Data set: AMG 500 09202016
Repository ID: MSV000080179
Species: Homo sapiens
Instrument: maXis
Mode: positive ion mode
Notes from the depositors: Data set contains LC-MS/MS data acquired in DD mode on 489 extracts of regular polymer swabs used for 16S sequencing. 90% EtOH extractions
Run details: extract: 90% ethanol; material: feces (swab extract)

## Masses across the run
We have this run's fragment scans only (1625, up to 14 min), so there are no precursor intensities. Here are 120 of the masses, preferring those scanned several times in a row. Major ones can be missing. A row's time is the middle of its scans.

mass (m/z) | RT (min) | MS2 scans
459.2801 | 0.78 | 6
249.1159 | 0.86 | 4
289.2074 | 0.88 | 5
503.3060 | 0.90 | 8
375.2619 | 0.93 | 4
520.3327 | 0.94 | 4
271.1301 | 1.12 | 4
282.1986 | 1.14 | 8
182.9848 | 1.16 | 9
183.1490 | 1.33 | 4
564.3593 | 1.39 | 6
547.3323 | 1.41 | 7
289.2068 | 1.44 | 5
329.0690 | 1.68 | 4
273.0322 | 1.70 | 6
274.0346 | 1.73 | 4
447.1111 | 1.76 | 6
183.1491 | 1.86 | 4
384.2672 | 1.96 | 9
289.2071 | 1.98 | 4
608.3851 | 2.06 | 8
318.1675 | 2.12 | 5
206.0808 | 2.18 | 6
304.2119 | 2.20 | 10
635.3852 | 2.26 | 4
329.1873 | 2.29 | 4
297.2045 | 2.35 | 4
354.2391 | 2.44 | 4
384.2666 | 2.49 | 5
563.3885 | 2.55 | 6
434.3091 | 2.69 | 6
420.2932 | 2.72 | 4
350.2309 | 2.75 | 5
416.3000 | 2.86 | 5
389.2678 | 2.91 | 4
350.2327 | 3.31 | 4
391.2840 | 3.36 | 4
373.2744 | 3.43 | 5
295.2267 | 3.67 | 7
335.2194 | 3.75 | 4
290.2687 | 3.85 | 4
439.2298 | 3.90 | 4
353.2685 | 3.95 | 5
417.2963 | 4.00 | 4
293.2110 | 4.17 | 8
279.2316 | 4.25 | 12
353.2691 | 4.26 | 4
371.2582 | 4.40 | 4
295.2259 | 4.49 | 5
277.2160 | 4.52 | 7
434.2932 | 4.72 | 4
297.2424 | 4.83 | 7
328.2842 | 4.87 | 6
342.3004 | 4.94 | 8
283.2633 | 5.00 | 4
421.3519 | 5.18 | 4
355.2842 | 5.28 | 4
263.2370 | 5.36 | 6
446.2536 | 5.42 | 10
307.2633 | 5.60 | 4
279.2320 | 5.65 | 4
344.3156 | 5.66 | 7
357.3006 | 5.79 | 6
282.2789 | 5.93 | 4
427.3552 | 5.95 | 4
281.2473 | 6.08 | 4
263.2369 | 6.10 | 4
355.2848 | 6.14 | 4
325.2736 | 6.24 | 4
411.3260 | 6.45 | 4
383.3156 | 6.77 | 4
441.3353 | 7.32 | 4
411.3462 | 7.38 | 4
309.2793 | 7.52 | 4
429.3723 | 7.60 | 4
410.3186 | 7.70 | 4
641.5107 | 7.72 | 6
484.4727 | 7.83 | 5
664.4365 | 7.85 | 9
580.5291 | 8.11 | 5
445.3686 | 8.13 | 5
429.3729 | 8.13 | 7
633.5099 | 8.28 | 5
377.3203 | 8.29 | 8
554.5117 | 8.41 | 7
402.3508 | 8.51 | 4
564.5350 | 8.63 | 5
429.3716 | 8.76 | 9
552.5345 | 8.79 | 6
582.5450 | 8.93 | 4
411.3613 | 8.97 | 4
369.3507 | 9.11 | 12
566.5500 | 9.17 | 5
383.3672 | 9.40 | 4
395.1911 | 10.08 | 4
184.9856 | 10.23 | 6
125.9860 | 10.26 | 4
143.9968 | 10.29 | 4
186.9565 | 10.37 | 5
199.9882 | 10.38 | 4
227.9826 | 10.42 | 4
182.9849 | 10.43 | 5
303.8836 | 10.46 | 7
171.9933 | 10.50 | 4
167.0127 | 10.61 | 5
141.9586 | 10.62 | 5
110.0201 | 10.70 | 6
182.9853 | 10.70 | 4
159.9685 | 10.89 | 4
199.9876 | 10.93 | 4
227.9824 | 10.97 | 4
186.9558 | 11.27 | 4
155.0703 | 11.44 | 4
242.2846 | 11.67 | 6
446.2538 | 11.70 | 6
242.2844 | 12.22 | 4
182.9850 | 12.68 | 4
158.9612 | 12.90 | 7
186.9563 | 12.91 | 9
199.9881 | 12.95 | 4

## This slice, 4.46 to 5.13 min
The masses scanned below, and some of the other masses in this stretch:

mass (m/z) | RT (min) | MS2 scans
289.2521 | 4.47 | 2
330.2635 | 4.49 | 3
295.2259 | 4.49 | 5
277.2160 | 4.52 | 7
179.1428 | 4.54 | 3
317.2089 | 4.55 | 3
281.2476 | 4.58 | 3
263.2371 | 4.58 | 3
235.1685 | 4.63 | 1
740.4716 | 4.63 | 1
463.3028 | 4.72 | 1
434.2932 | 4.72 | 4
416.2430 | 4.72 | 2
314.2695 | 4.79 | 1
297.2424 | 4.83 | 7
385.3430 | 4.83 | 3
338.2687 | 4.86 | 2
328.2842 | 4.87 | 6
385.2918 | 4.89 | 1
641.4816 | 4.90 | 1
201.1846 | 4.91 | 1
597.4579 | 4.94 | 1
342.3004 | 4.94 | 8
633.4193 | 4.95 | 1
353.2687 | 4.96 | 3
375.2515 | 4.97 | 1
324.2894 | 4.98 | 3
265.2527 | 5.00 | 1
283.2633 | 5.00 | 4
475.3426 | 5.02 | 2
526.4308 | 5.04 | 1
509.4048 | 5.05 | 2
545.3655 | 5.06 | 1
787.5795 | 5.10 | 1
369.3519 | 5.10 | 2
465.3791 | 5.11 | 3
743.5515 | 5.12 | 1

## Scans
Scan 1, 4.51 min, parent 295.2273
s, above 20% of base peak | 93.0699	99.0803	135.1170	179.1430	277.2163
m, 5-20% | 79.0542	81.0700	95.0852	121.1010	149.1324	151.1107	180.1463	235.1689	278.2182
FA 18:3;O, C18H30O3, [M+H]+ (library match). The places of the oxygens and of any double bond are not determined.
Peak formulas, by exact mass: 79.0542 C6H7+ | 81.0700 C6H9+ | 93.0699 C7H9+ | 95.0852 C7H11+ | 99.0803 C6H11O+ | 121.1010 C9H13+ | 135.1170 C10H15+ | 149.1324 C11H17+ | 151.1107 C10H15O+ | 179.1430 C12H19O+ | 235.1689 C15H23O2+ loss of C3H8O | 277.2163 C18H29O2+ loss of H2O

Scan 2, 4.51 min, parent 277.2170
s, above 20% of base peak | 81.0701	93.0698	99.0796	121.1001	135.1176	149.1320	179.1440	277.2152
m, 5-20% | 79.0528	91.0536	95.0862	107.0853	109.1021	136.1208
Appears at about the same time as scan 1, and the two masses fit one molecule, C18H30O3, as [M+H]+ there and [M+H-H2O]+ here. The ion is then C18H29O2+.
Peak formulas, by exact mass: 81.0701 C6H9+ | 91.0536 C7H7+ | 93.0698 C7H9+ | 95.0862 C7H11+ | 99.0796 C6H11O+ | 107.0853 C8H11+ | 121.1001 C9H13+ | 135.1176 C10H15+ | 149.1320 C11H17+ | 277.2152 C18H29O2+ precursor

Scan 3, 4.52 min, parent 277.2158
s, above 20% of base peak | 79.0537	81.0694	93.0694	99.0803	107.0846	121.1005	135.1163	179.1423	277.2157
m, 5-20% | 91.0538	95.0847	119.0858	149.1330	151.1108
Comes out with scan 1, and together they fit one molecule, C18H30O3, as [M+H]+ there and [M+H-H2O]+ here. That would make the ion C18H29O2+.
Peak formulas, by exact mass: 79.0537 C6H7+ | 81.0694 C6H9+ | 91.0538 C7H7+ | 93.0694 C7H9+ | 95.0847 C7H11+ | 99.0803 C6H11O+ | 107.0846 C8H11+ | 119.0858 C9H11+ | 121.1005 C9H13+ | 135.1163 C10H15+ | 149.1330 C11H17+ | 151.1108 C10H15O+ | 179.1423 C12H19O+ loss of C6H10O | 277.2157 C18H29O2+ precursor

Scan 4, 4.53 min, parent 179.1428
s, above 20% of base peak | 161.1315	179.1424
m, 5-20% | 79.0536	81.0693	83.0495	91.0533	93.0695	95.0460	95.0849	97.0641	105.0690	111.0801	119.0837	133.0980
Ion formula C12H19O+; adduct and structure open. Possibly formed in the source. (p = 0.99).
Peak formulas, by exact mass: 79.0536 C6H7+ | 81.0693 C6H9+ loss of C6H10O | 83.0495 C5H7O+ loss of C7H12 | 91.0533 C7H7+ loss of C5H12O | 93.0695 C7H9+ loss of C5H10O | 95.0849 C7H11+ loss of C5H8O | 97.0641 C6H9O+ loss of C6H10 | 105.0690 C8H9+ loss of C4H10O | 111.0801 C7H11O+ loss of C5H8 | 161.1315 C12H17+ loss of H2O | 179.1424 C12H19O+ precursor

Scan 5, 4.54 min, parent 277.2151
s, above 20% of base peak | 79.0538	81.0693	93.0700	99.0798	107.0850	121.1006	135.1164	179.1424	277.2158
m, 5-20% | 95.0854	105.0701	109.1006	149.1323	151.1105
Appears at about the same time as scan 1, and the two masses fit one molecule, C18H30O3, as [M+H]+ there and [M+H-H2O]+ here. The ion is then C18H29O2+.
Peak formulas, by exact mass: 79.0538 C6H7+ | 81.0693 C6H9+ | 93.0700 C7H9+ | 95.0854 C7H11+ | 99.0798 C6H11O+ | 105.0701 C8H9+ | 107.0850 C8H11+ | 109.1006 C8H13+ | 121.1006 C9H13+ | 135.1164 C10H15+ | 149.1323 C11H17+ | 151.1105 C10H15O+ | 179.1424 C12H19O+ loss of C6H10O | 277.2158 C18H29O2+ precursor

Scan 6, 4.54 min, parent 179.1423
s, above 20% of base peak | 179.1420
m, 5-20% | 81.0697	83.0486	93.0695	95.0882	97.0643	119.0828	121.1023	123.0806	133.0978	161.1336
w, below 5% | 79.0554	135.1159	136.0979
Ion formula C12H19O+; adduct and structure open. Possibly formed in the source. (p = 0.99).
Peak formulas, by exact mass: 81.0697 C6H9+ loss of C6H10O | 83.0486 C5H7O+ loss of C7H12 | 93.0695 C7H9+ loss of C5H10O | 97.0643 C6H9O+ loss of C6H10 | 123.0806 C8H11O+ loss of C4H8 | 135.1159 C10H15+ loss of C2H4O | 179.1420 C12H19O+ precursor

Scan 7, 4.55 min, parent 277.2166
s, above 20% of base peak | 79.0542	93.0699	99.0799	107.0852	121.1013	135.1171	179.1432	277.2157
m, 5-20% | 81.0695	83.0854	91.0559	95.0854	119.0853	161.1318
Elutes with scan 1, and together they fit one molecule, C18H30O3, as [M+H]+ there and [M+H-H2O]+ here. So this ion is probably C18H29O2+.
Peak formulas, by exact mass: 79.0542 C6H7+ | 81.0695 C6H9+ | 83.0854 C6H11+ | 93.0699 C7H9+ | 95.0854 C7H11+ | 99.0799 C6H11O+ | 107.0852 C8H11+ | 119.0853 C9H11+ | 121.1013 C9H13+ | 135.1171 C10H15+ | 161.1318 C12H17+ | 179.1432 C12H19O+ loss of C6H10O | 277.2157 C18H29O2+ precursor

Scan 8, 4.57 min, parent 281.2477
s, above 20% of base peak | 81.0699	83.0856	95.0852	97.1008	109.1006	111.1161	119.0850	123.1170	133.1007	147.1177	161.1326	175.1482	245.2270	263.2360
Ion formula C18H33O2+; adduct and structure open. (p = 1.00).
Peak formulas, by exact mass: 81.0699 C6H9+ | 83.0856 C6H11+ | 95.0852 C7H11+ | 97.1008 C7H13+ | 109.1006 C8H13+ | 111.1161 C8H15+ | 119.0850 C9H11+ | 123.1170 C9H15+ | 133.1007 C10H13+ | 245.2270 C18H29+ loss of 2 H2O | 263.2360 C18H31O+ loss of H2O

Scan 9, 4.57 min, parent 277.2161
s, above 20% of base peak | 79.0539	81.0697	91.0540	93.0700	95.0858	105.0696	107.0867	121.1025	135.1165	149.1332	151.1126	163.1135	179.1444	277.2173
Comes out with scan 1, and together they fit one molecule, C18H30O3, as [M+H]+ there and [M+H-H2O]+ here. The ion is then C18H29O2+.
Peak formulas, by exact mass: 79.0539 C6H7+ | 81.0697 C6H9+ | 91.0540 C7H7+ | 93.0700 C7H9+ | 95.0858 C7H11+ | 105.0696 C8H9+ | 135.1165 C10H15+ | 149.1332 C11H17+ | 277.2173 C18H29O2+ precursor

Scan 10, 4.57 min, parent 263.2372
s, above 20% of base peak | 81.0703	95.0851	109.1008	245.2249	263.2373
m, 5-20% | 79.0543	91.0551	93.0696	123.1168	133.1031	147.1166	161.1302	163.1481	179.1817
Ion formula C18H31O+; adduct and structure open. (p = 1.00).
Peak formulas, by exact mass: 79.0543 C6H7+ | 81.0703 C6H9+ | 91.0551 C7H7+ | 93.0696 C7H9+ | 95.0851 C7H11+ | 109.1008 C8H13+ | 123.1168 C9H15+ | 147.1166 C11H15+ | 163.1481 C12H19+ | 245.2249 C18H29+ loss of H2O | 263.2373 C18H31O+ precursor

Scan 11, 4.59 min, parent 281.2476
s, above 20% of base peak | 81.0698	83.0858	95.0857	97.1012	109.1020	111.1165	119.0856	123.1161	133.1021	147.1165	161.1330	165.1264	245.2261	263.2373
Likely formula C18H32O2 ([M+H]+, ion C18H33O2+). (p = 0.83).
Peak formulas, by exact mass: 81.0698 C6H9+ | 83.0858 C6H11+ | 95.0857 C7H11+ | 97.1012 C7H13+ | 109.1020 C8H13+ | 111.1165 C8H15+ | 119.0856 C9H11+ | 123.1161 C9H15+ | 147.1165 C11H15+ | 165.1264 C11H17O+ | 245.2261 C18H29+ loss of 2 H2O | 263.2373 C18H31O+ loss of H2O

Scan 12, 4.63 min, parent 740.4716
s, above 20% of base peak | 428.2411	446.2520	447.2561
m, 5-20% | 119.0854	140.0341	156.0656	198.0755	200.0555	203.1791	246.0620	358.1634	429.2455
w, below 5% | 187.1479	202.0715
By mass alone: 156.0656 C7H10NO3+, 140.0341 C6H6NO3+, 119.0854 C9H11+. Tentative formulas, best first: C43H66NO9+, score 0.12.

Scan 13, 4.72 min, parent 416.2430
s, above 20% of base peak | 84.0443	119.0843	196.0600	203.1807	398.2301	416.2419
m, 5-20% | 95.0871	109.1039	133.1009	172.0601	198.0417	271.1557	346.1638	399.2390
Likely formula C24H33NO5 ([M+H]+, ion C24H34NO5+). (p = 0.91).
Ranked candidates for C24H33NO5 [M+H]+: CC=C(C)C1C=CC2CC(C)CC(C)C2C1C(O)=C1C(=O)NC(CCC(=O)O)C1=O (in silico) 22% | something else 78%
Peak formulas, by exact mass: 84.0443 C4H6NO+ | 119.0843 C9H11+ | 133.1009 C10H13+ | 172.0601 C7H10NO4+ | 196.0600 C9H10NO4+ | 271.1557 C17H21NO2+• | 346.1638 C19H24NO5+ loss of C5H10 | 398.2301 C24H32NO4+ loss of H2O | 399.2390 C24H33NO4+• | 416.2419 C24H34NO5+ precursor

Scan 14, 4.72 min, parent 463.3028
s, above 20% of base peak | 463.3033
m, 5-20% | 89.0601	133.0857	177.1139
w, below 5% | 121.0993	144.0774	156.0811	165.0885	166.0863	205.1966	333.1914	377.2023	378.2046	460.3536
Likely formula C25H44O6 ([M+Na]+, ion C25H44NaO6+). This ion alone may not settle the call. (p = 0.91).
Peak formulas, by exact mass: 165.0885 C8H14NaO2+ | 463.3033 C25H44NaO6+ precursor

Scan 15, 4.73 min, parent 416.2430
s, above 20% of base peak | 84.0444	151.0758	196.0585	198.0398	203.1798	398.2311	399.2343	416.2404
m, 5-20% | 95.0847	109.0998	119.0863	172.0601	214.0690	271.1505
Best ion formula, uncertain: C24H34NO5+. (p = 0.77).
Peak formulas, by exact mass: 84.0444 C4H6NO+ | 95.0847 C7H11+ | 109.0998 C8H13+ | 119.0863 C9H11+ | 151.0758 C9H11O2+ | 172.0601 C7H10NO4+ | 198.0398 C8H8NO5+ | 203.1798 C15H23+ | 214.0690 C9H12NO5+ | 398.2311 C24H32NO4+ loss of H2O | 416.2404 C24H34NO5+ precursor

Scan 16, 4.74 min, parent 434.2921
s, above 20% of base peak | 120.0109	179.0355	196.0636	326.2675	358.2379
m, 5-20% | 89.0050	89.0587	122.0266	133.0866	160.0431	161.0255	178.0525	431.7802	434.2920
Likely formula C22H43NO5S ([M+H]+, ion C22H44NO5S+). (p = 0.95).
Ranked candidates for C22H43NO5S [M+H]+: CCCCCCCCCCCCCCCC(=O)NC(CSCC(O)CO)C(=O)O 50% | CCCCCCCCCCCCCCCC(=O)NC(CSC(CO)CO)C(=O)O 9% | something else 41%
Peak formulas, by exact mass: 89.0050 C3H5OS+ | 120.0109 C3H6NO2S+ | 122.0266 C3H8NO2S+ | 160.0431 C6H10NO2S+ | 178.0525 C6H12NO3S+ | 196.0636 C6H14NO4S+ | 326.2675 C19H36NO3+ | 358.2379 C19H36NO3S+ loss of C3H8O2 | 434.2920 C22H44NO5S+ precursor

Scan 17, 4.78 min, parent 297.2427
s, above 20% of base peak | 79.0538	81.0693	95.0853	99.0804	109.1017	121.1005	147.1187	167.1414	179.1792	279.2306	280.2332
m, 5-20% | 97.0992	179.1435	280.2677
Ion formula C18H33O3+; adduct and structure open. (p = 1.00). Likely class: Fatty Acyls.
Peak formulas, by exact mass: 79.0538 C6H7+ | 81.0693 C6H9+ | 95.0853 C7H11+ | 99.0804 C6H11O+ | 109.1017 C8H13+ | 121.1005 C9H13+ | 179.1435 C12H19O+ | 179.1792 C13H23+ | 279.2306 C18H31O2+ loss of H2O

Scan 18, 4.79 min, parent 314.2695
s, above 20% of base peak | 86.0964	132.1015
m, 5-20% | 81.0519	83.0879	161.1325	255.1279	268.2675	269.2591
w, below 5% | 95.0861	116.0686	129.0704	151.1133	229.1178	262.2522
Best ion formula, uncertain: C18H36NO3+. This ion alone may not settle the call. (p = 0.72).
Peak formulas, by exact mass: 95.0861 C7H11+ | 129.0704 C10H9+ | 161.1325 C12H17+

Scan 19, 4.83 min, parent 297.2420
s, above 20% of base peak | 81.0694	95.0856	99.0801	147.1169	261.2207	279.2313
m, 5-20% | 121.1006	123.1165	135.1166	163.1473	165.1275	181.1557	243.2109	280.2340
Ion formula C18H33O3+; adduct and structure open. (p = 1.00).
Peak formulas, by exact mass: 81.0694 C6H9+ | 95.0856 C7H11+ | 99.0801 C6H11O+ | 121.1006 C9H13+ | 123.1165 C9H15+ | 135.1166 C10H15+ | 147.1169 C11H15+ | 163.1473 C12H19+ | 165.1275 C11H17O+ | 243.2109 C18H27+ loss of 3 H2O | 261.2207 C18H29O+ loss of 2 H2O | 279.2313 C18H31O2+ loss of H2O

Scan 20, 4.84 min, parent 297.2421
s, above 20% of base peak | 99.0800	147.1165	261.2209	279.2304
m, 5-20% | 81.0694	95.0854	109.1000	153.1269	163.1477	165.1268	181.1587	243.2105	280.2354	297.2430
Ion formula C18H33O3+; adduct and structure open. (p = 1.00).
Peak formulas, by exact mass: 81.0694 C6H9+ | 95.0854 C7H11+ | 99.0800 C6H11O+ | 109.1000 C8H13+ | 147.1165 C11H15+ | 153.1269 C10H17O+ | 163.1477 C12H19+ | 165.1268 C11H17O+ | 181.1587 C12H21O+ | 243.2105 C18H27+ loss of 3 H2O | 261.2209 C18H29O+ loss of 2 H2O | 279.2304 C18H31O2+ loss of H2O | 297.2430 C18H33O3+ precursor

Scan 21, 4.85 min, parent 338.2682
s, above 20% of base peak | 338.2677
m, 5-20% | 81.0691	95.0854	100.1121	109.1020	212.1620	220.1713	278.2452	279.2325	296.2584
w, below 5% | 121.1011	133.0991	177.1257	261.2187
Ion formula C20H36NO3+; adduct and structure open. (p = 1.00).
Peak formulas, by exact mass: 81.0691 C6H9+ | 95.0854 C7H11+ | 100.1121 C6H14N+ | 109.1020 C8H13+ | 121.1011 C9H13+ | 177.1257 C12H17O+ | 278.2452 C18H32NO+ loss of C2H4O2 | 279.2325 C18H31O2+ loss of C2H5NO | 296.2584 C18H34NO2+ loss of C2H2O | 338.2677 C20H36NO3+ precursor

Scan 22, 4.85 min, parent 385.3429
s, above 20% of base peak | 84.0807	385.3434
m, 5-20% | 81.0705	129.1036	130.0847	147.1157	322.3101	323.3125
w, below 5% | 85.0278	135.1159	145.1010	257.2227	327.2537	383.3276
[M+H]+ of C22H44N2O3; probably Ornithine-C17:0, CCCCCCCCCCCCCCCCC(=O)NC(CCCN)C(=O)O or a near isomer. (p = 0.79). Likely class: Carboxylic acids and derivatives.
Peak formulas, by exact mass: 81.0705 C6H9+ | 84.0807 C5H10N+ | 85.0278 C4H5O2+ | 135.1159 C10H15+ | 145.1010 C11H13+ | 147.1157 C11H15+ | 257.2227 C14H29N2O2+ | 322.3101 C21H40NO+ loss of CH5NO2 | 385.3434 C22H45N2O3+ precursor

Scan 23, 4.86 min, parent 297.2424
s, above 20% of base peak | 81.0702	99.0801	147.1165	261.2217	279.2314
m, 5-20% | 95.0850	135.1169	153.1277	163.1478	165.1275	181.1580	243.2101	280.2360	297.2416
Ion formula C18H33O3+; adduct and structure open. (p = 1.00).
Peak formulas, by exact mass: 81.0702 C6H9+ | 95.0850 C7H11+ | 99.0801 C6H11O+ | 135.1169 C10H15+ | 147.1165 C11H15+ | 153.1277 C10H17O+ | 163.1478 C12H19+ | 165.1275 C11H17O+ | 181.1580 C12H21O+ | 243.2101 C18H27+ loss of 3 H2O | 261.2217 C18H29O+ loss of 2 H2O | 279.2314 C18H31O2+ loss of H2O | 297.2416 C18H33O3+ precursor

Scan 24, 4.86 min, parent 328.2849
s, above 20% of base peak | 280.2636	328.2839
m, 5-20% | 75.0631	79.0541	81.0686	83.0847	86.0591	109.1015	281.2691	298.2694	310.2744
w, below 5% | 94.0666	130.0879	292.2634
Ion formula C19H38NO3+; adduct and structure open. (p = 0.99).
Ranked candidates: S-Methoprene, COC(C)(C)CCCC(C)CC=CC(C)=CC(=O)OC(C)C as [M+NH4]+ 10% | 3-(1-hydroxytetradecyl)-N,N-dimethyloxirane-2-carboxamide, CCCCCCCCCCCCCC(O)C1OC1C(=O)N(C)C as [M+H]+ 4% | something else 86%
Peak formulas, by exact mass: 79.0541 C6H7+ | 81.0686 C6H9+ | 83.0847 C6H11+ | 86.0591 C4H8NO+ | 109.1015 C8H13+ | 280.2636 C18H34NO+ loss of CH4O2 | 292.2634 C19H34NO+ loss of 2 H2O | 310.2744 C19H36NO2+ loss of H2O | 328.2839 C19H38NO3+ precursor

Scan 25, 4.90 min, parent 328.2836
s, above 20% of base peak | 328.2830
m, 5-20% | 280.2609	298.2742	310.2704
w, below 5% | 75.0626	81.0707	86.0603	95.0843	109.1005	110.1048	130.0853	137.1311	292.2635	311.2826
Ion formula C19H38NO3+; adduct and structure open. (p = 0.99).
Peak formulas, by exact mass: 81.0707 C6H9+ | 86.0603 C4H8NO+ | 95.0843 C7H11+ | 109.1005 C8H13+ | 130.0853 C6H12NO2+ | 137.1311 C10H17+ | 280.2609 C18H34NO+ loss of CH4O2 | 292.2635 C19H34NO+ loss of 2 H2O | 298.2742 C18H36NO2+ loss of CH2O | 328.2830 C19H38NO3+ precursor

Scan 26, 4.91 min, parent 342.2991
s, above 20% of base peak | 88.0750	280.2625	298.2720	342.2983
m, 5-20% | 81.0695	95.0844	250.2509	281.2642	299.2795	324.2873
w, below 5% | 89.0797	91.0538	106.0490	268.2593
Ion formula C20H40NO3+; adduct and structure open. (p = 0.97).
Peak formulas, by exact mass: 81.0695 C6H9+ | 88.0750 C4H10NO+ | 91.0538 C7H7+ | 95.0844 C7H11+ | 106.0490 C3H8NO3+ | 250.2509 C17H32N+ loss of C3H8O3 | 280.2625 C18H34NO+ loss of C2H6O2 | 298.2720 C18H36NO2+ loss of C2H4O | 324.2873 C20H38NO2+ loss of H2O | 342.2983 C20H40NO3+ precursor

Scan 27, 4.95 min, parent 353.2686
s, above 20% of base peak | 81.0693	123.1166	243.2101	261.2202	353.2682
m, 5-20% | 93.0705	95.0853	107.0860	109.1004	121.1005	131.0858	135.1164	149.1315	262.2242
[M+H]+ of MG 18:3, C21H36O4. (p = 0.91).
Peak formulas, by exact mass: 81.0693 C6H9+ | 93.0705 C7H9+ | 95.0853 C7H11+ | 107.0860 C8H11+ | 109.1004 C8H13+ | 121.1005 C9H13+ | 123.1166 C9H15+ | 131.0858 C10H11+ | 135.1164 C10H15+ | 149.1315 C11H17+ | 243.2101 C18H27+ | 261.2202 C18H29O+ loss of C3H8O3 | 353.2682 C21H37O4+ precursor

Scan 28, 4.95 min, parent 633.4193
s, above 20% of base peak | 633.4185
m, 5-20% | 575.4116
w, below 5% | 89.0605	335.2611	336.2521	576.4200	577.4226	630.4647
[M+Na]+ of C31H62O11; probably CCCCCCCCCCCCCOCCOCCOCCOCCOCCOCCOCCOCCOCC(=O)O or a near isomer. (p = 0.79).
Peak formulas, by exact mass: 89.0605 C4H9O2+ | 633.4185 C31H62NaO11+ precursor

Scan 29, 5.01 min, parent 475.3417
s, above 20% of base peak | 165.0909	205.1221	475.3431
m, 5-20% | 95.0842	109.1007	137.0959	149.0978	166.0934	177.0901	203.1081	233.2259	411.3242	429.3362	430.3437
Likely formula C29H46O5 ([M+H]+, ion C29H47O5+). (p = 0.70).
Peak formulas, by exact mass: 95.0842 C7H11+ | 109.1007 C8H13+ | 137.0959 C9H13O+ | 165.0909 C10H13O2+ | 177.0901 C11H13O2+ | 205.1221 C13H17O2+ | 233.2259 C17H29+ | 411.3242 C28H43O2+ loss of CH2O2 + H2O | 429.3362 C28H45O3+ loss of CH2O2 | 475.3431 C29H47O5+ precursor

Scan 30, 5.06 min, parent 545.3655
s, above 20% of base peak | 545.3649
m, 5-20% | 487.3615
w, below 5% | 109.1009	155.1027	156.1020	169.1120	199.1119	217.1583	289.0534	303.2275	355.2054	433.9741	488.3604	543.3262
By mass alone: 156.1020 C8H14NO2+, 109.1009 C8H13+.

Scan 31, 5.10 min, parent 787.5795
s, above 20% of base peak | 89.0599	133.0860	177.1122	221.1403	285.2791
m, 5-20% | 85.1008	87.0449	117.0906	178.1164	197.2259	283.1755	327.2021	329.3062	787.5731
Likely formula C40H82O14 ([M+H]+, ion C40H83O14+). (p = 0.78).
Ranked candidates for C40H82O14 [M+H]+: CCCCCCCCCCCCCCOCCOCCOCCOCCOCCOCCOCCOCCOCCOCCOCCOCCOCCO 18% | something else 82%
Peak formulas, by exact mass: 85.1008 C6H13+ | 87.0449 C4H7O2+ | 89.0599 C4H9O2+ | 117.0906 C6H13O2+ | 133.0860 C6H13O3+ | 177.1122 C8H17O4+ | 197.2259 C14H29+ | 283.1755 C12H27O7+ | 285.2791 C18H37O2+ | 327.2021 C14H31O8+ | 329.3062 C20H41O3+ | 787.5731 C40H83O14+ precursor

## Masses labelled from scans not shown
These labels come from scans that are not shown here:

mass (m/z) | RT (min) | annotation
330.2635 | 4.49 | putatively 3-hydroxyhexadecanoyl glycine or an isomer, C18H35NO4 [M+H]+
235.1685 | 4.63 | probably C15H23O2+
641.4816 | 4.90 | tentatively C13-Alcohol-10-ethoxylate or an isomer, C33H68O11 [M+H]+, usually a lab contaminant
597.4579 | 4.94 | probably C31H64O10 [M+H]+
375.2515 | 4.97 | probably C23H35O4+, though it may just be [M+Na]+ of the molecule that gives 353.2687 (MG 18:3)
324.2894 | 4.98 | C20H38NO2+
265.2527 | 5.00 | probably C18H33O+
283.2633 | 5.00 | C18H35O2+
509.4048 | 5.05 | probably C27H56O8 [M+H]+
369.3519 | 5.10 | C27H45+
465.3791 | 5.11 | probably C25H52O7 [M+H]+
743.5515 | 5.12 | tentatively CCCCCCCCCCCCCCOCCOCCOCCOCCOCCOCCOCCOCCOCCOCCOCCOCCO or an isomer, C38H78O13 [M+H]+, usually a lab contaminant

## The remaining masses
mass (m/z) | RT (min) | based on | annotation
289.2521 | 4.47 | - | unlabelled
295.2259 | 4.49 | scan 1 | putatively FA 18:3;O, C18H30O3 [M+H]+
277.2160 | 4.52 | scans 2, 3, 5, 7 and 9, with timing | probably [M+H-H2O]+ of the molecule that gives 295.2259 (putatively FA 18:3;O)
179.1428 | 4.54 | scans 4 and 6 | C12H19O+
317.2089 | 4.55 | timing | probably [M+Na]+ of the molecule that gives 295.2259 (putatively FA 18:3;O)
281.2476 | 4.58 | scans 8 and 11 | probably C18H32O2 [M+H]+
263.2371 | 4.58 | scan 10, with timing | probably [M+H-H2O]+ of the molecule that gives 281.2476 (C18H32O2)
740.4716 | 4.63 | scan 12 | unlabelled
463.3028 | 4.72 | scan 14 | probably C25H44O6 [M+Na]+
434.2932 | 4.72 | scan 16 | probably C22H43NO5S [M+H]+
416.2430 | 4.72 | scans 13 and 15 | probably C24H33NO5 [M+H]+
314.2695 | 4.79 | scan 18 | tentatively C18H36NO3+
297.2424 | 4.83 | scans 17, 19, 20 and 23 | C18H33O3+
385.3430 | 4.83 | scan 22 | likely Ornithine-C17:0 or an isomer, C22H44N2O3 [M+H]+
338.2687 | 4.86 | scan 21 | C20H36NO3+
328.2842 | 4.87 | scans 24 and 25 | C19H38NO3+
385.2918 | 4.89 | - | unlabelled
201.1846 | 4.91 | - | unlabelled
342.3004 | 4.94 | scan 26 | C20H40NO3+
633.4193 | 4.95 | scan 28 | likely CCCCCCCCCCCCCOCCOCCOCCOCCOCCOCCOCCOCCOCC(=O)O or an isomer, C31H62O11 [M+Na]+, usually a lab contaminant
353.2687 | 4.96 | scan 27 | MG 18:3, C21H36O4 [M+H]+
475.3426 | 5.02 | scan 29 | probably C29H46O5 [M+H]+
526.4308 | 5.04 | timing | probably [M+NH4]+ of the molecule that gives 509.4048 (C27H56O8)
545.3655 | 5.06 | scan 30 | unlabelled
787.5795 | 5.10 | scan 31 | probably C40H82O14 [M+H]+

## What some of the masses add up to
- At 4.49 min, 3 masses probably come from one molecule, putatively FA 18:3;O (C18H30O3): 295.2259 [M+H]+, 317.2089 [M+Na]+ and 277.2160 [M+H-H2O]+.
- At 4.58 min, 2 masses probably come from one molecule, C18H32O2: 281.2476 [M+H]+ and 263.2371 [M+H-H2O]+.
- At 5.05 min, 2 masses probably come from one molecule, C27H56O8: 509.4048 [M+H]+ and 526.4308 [M+NH4]+.